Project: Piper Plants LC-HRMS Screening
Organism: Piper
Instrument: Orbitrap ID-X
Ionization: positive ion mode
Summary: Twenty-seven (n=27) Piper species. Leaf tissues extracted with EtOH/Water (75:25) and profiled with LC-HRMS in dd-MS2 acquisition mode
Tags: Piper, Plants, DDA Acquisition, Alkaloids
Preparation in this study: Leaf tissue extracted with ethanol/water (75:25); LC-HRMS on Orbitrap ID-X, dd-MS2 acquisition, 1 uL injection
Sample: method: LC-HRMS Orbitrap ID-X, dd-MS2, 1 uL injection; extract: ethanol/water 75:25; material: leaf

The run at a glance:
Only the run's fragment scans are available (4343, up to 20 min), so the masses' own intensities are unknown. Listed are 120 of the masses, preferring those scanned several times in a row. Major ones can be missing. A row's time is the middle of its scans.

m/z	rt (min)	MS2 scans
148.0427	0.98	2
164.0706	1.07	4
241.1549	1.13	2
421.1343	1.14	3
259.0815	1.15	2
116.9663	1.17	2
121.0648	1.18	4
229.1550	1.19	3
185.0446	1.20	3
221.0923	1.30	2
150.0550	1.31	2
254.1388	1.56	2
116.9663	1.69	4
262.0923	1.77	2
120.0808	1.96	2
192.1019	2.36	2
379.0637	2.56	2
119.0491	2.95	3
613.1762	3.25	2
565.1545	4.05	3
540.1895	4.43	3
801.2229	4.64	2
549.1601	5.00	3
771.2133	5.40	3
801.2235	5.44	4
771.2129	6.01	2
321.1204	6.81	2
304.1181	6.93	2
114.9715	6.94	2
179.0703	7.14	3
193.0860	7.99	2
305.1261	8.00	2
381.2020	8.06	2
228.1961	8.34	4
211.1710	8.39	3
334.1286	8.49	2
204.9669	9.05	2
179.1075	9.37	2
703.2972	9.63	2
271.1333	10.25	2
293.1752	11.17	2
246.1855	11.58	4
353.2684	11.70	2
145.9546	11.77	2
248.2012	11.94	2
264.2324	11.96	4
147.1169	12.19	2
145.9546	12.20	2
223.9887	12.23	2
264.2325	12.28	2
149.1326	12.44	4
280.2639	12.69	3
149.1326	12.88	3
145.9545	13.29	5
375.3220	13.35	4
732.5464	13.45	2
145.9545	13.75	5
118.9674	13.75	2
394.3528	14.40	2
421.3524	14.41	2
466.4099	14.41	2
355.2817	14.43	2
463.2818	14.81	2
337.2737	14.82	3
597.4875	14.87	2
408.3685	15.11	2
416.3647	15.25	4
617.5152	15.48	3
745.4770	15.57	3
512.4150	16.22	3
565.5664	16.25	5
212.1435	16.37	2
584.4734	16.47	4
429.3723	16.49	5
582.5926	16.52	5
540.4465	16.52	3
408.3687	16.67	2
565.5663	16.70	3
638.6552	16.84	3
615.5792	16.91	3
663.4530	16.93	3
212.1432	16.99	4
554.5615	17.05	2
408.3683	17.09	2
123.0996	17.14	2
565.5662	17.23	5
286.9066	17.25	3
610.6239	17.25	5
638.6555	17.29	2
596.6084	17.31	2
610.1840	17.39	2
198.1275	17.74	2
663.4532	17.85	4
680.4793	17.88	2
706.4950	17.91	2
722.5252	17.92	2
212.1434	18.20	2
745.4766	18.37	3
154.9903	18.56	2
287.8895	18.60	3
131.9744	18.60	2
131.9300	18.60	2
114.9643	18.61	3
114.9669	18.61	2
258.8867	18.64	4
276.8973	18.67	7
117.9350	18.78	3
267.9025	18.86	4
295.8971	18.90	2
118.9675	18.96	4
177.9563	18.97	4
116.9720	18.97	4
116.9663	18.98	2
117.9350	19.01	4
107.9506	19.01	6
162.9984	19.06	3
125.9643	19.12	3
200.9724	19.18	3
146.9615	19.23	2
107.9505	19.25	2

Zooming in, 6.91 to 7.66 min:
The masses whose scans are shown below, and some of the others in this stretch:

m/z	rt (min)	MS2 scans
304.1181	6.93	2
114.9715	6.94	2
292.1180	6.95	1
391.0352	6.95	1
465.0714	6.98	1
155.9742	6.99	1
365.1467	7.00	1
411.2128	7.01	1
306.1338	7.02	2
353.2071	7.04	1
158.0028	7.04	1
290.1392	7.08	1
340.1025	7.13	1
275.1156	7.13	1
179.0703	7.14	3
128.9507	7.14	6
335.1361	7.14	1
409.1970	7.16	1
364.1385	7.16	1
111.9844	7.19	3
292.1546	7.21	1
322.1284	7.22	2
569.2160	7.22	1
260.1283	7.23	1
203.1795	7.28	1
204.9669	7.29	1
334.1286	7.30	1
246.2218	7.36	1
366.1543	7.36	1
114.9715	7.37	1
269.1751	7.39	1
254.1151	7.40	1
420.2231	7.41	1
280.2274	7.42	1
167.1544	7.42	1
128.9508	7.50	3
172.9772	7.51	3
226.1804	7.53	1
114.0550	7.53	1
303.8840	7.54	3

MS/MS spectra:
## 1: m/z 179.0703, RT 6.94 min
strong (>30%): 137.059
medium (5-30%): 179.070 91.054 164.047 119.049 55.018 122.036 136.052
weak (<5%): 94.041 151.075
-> Ion formula C10H11O3+; adduct and structure open. (p = 1.00). Likely class: Indanes.
Annotated peaks:
  179.070 = precursor
  164.047 = C9H8O3+•
  137.059 = C8H9O2+ loss of C2H2O
  119.049 = C8H7O+ loss of C2H4O2
  91.054 = C7H7+ loss of C3H4O3
  55.018 = C3H3O+

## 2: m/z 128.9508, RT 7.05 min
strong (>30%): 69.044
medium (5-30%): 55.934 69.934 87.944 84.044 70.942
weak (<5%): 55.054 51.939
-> Ion formula probably C2H3Cl2O2+. The call may need more than this one scan. Much of the strong signal is not assigned to this ion.

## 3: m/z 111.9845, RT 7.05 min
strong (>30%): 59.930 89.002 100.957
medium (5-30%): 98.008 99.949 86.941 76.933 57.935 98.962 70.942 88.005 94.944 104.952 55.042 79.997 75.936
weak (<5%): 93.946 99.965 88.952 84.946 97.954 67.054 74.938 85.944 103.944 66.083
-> Reads as inorganic or metal-containing ion. (p = 0.80)

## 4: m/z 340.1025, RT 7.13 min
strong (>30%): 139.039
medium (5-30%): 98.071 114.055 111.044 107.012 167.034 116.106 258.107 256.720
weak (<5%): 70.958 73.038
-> Ion formula probably C15H18NO8+. (p = 0.83).
Annotated peaks:
  167.034 = C8H7O4+
  139.039 = C7H7O3+
  111.044 = C6H7O2+

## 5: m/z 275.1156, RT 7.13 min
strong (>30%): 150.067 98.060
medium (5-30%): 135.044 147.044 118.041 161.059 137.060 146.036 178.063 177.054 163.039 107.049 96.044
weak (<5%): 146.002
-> Formula candidates: C11H20N2O4P+, score 0.75. Top candidate: [M+H]+ of C11H19N2O4P. Under C11H20N2O4P+: fragments: 178.063 C6H13NO3P+, 107.049 C7H7O+, 98.060 C5H8NO+, 96.044 C5H6NO+.

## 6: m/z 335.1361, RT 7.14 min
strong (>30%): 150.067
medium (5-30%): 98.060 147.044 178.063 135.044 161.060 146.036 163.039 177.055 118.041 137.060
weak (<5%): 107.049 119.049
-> Formula candidates: C15H19N4O5+, score 0.10. Low-mass fragments fit 137.060 C8H9O2+, 98.060 C5H8NO+.

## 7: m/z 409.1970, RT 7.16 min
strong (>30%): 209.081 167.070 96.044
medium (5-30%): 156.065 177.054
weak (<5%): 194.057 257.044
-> Formula candidates: C20H29N2O7+, score 0.59. Top candidate: [M+H]+ of C20H28N2O7. Under C20H29N2O7+: assigned product ions: 209.081 C11H13O4+, 177.054 C10H9O3+, 167.070 C9H11O3+, 156.065 C7H10NO3+, 96.044 C5H6NO+.

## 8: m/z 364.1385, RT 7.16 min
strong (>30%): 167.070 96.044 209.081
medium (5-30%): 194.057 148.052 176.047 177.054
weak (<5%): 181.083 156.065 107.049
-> Formula candidates: C18H22NO7+, score 0.72. Under C18H22NO7+: fragment formulas: 209.081 C11H13O4+, 177.054 C10H9O3+, 167.070 C9H11O3+.

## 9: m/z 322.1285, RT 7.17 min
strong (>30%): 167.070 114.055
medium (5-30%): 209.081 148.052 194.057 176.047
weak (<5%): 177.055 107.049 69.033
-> Ion formula probably C16H20NO6+. Another ion of the same compound would help confirm this. (p = 0.64).
Annotated peaks:
  209.081 = C11H13O4+
  177.055 = C10H9O3+
  167.070 = C9H11O3+
  114.055 = C5H8NO2+

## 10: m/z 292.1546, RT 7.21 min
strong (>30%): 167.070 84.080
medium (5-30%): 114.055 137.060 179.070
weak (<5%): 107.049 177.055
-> Ion formula probably C16H22NO4+. (p = 0.65).
Annotated peaks:
  179.070 = C10H11O3+
  167.070 = C9H11O3+
  137.060 = C8H9O2+
  114.055 = C5H8NO2+
  84.080 = C5H10N+

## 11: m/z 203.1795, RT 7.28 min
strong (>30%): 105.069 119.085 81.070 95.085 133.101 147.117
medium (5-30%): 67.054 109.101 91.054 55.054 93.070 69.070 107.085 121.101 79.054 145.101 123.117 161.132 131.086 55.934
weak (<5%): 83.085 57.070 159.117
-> Ion formula C15H23+; adduct and structure open. (p = 1.00).
Annotated peaks:
  161.132 = C12H17+ loss of C3H6
  147.117 = C11H15+ loss of C4H8
  145.101 = C11H13+ loss of C4H10
  133.101 = C10H13+ loss of C5H10
  131.086 = C10H11+ loss of C5H12
  123.117 = C9H15+ loss of C6H8
  121.101 = C9H13+ loss of C6H10
  119.085 = C9H11+ loss of C6H12
  109.101 = C8H13+ loss of C7H10
  107.085 = C8H11+ loss of C7H12
  105.069 = C8H9+ loss of C7H14
  95.085 = C7H11+
  93.070 = C7H9+
  91.054 = C7H7+
  83.085 = C6H11+
  81.070 = C6H9+
  79.054 = C6H7+
  69.070 = C5H9+
  67.054 = C5H7+
  57.070 = C4H9+
  55.054 = C4H7+

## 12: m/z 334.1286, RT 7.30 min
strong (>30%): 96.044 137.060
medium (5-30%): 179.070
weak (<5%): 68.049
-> Ion formula C17H20NO6+; adduct and structure open. (p = 0.99).
Annotated peaks:
  179.070 = C10H11O3+
  137.060 = C8H9O2+
  96.044 = C5H6NO+

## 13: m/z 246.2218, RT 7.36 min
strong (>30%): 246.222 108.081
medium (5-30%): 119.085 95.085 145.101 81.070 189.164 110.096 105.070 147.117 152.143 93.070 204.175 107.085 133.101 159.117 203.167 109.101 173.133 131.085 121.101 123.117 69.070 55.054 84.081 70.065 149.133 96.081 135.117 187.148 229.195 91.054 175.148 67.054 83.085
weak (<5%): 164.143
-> Ion formula C17H28N+; adduct and structure open. (p = 0.99).
Annotated peaks:
  246.222 = precursor
  229.195 = C17H25+ loss of NH3
  204.175 = C14H22N+ loss of C3H6
  203.167 = C14H21N+•
  189.164 = C14H21+ loss of C3H7N
  187.148 = C14H19+ loss of C3H9N
  175.148 = C13H19+ loss of C4H9N
  173.133 = C13H17+ loss of C4H11N
  164.143 = C11H18N+ loss of C6H10
  159.117 = C12H15+ loss of C5H13N
  152.143 = C10H18N+ loss of C7H10
  149.133 = C11H17+ loss of C6H11N
  147.117 = C11H15+ loss of C6H13N
  145.101 = C11H13+
  135.117 = C10H15+
  133.101 = C10H13+
  131.085 = C10H11+
  123.117 = C9H15+
  121.101 = C9H13+
  119.085 = C9H11+
  110.096 = C7H12N+
  109.101 = C8H13+
  108.081 = C7H10N+
  107.085 = C8H11+
  105.070 = C8H9+
  96.081 = C6H10N+
  95.085 = C7H11+
  93.070 = C7H9+
  91.054 = C7H7+
  84.081 = C5H10N+
  83.085 = C6H11+
  81.070 = C6H9+
  70.065 = C4H8N+
  69.070 = C5H9+
  67.054 = C5H7+
  55.054 = C4H7+

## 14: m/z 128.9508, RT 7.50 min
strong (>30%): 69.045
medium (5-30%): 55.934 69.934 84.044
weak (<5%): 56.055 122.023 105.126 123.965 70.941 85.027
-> Ion formula probably C2H3Cl2O2+. The call may need more than this one scan. Much of the strong signal is not assigned to this ion.

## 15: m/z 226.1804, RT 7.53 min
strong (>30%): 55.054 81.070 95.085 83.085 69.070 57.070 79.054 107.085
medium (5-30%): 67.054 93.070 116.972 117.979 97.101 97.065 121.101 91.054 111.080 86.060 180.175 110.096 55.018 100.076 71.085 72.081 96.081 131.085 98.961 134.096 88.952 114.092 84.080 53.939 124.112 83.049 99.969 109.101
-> Ion formula C13H24NO2+; adduct and structure open. (p = 1.00).
Annotated peaks:
  180.175 = C12H22N+ loss of CH2O2
  131.085 = C10H11+
  124.112 = C8H14N+
  121.101 = C9H13+
  114.092 = C6H12NO+
  111.080 = C7H11O+
  110.096 = C7H12N+
  109.101 = C8H13+
  107.085 = C8H11+
  100.076 = C5H10NO+
  97.101 = C7H13+
  97.065 = C6H9O+
  96.081 = C6H10N+
  95.085 = C7H11+
  93.070 = C7H9+
  91.054 = C7H7+
  86.060 = C4H8NO+
  84.080 = C5H10N+
  83.085 = C6H11+
  83.049 = C5H7O+
  81.070 = C6H9+
  79.054 = C6H7+
  72.081 = C4H10N+
  71.085 = C5H11+
  69.070 = C5H9+
  67.054 = C5H7+
  57.070 = C4H9+
  55.054 = C4H7+
  55.018 = C3H3O+

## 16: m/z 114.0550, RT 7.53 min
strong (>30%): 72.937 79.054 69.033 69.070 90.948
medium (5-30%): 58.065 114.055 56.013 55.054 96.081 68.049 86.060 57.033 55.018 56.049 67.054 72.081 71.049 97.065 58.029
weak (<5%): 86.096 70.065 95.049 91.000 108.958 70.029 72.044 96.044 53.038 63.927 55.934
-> Ion formula probably C5H8NO2+.

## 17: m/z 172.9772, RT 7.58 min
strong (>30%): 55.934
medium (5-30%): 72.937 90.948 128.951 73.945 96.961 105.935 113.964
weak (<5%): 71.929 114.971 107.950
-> Reads as inorganic or metal-containing ion. (p = 0.80)

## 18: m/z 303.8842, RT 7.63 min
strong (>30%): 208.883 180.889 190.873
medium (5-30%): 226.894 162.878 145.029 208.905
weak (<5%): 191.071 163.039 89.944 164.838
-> Reads as inorganic or metal-containing ion. (p = 0.80)

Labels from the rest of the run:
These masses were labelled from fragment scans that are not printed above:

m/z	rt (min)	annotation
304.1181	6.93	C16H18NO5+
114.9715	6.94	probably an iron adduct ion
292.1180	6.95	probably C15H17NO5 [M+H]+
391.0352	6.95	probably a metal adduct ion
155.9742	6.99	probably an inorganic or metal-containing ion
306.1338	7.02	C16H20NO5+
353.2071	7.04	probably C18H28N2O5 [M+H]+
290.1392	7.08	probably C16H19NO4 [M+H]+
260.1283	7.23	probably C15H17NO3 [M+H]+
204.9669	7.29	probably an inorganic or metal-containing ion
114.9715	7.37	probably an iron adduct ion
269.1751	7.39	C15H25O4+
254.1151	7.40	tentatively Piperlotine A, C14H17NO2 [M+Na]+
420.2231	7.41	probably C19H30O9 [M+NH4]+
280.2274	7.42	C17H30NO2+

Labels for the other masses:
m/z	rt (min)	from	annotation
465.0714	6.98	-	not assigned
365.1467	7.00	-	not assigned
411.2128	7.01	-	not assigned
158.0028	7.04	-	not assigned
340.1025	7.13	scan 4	tentatively C15H18NO8+
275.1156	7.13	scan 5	not assigned
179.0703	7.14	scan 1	C10H11O3+
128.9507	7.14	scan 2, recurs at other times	tentatively C2H3Cl2O2+ (the spectrum may be mixed) (perhaps background, or a peak's tail)
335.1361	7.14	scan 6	not assigned
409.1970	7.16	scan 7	not assigned
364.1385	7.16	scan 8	not assigned
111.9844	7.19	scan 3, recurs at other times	probably an inorganic or metal-containing ion (perhaps background, or a peak's tail)
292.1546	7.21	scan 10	tentatively C16H22NO4+
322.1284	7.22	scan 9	tentatively C16H20NO6+
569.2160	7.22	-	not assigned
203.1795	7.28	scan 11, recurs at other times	C15H23+ (perhaps background, or a peak's tail)
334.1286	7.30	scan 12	C17H20NO6+
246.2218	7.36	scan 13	C17H28N+
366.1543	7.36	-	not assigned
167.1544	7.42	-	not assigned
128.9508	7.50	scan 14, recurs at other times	tentatively C2H3Cl2O2+ (the spectrum may be mixed) (perhaps background, or a peak's tail)
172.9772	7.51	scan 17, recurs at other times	probably an inorganic or metal-containing ion (perhaps background, or a peak's tail)
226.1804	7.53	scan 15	C13H24NO2+
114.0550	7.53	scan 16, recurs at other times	tentatively C5H8NO2+ (perhaps background, or a peak's tail)
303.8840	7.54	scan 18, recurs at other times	probably an inorganic or metal-containing ion (perhaps background, or a peak's tail)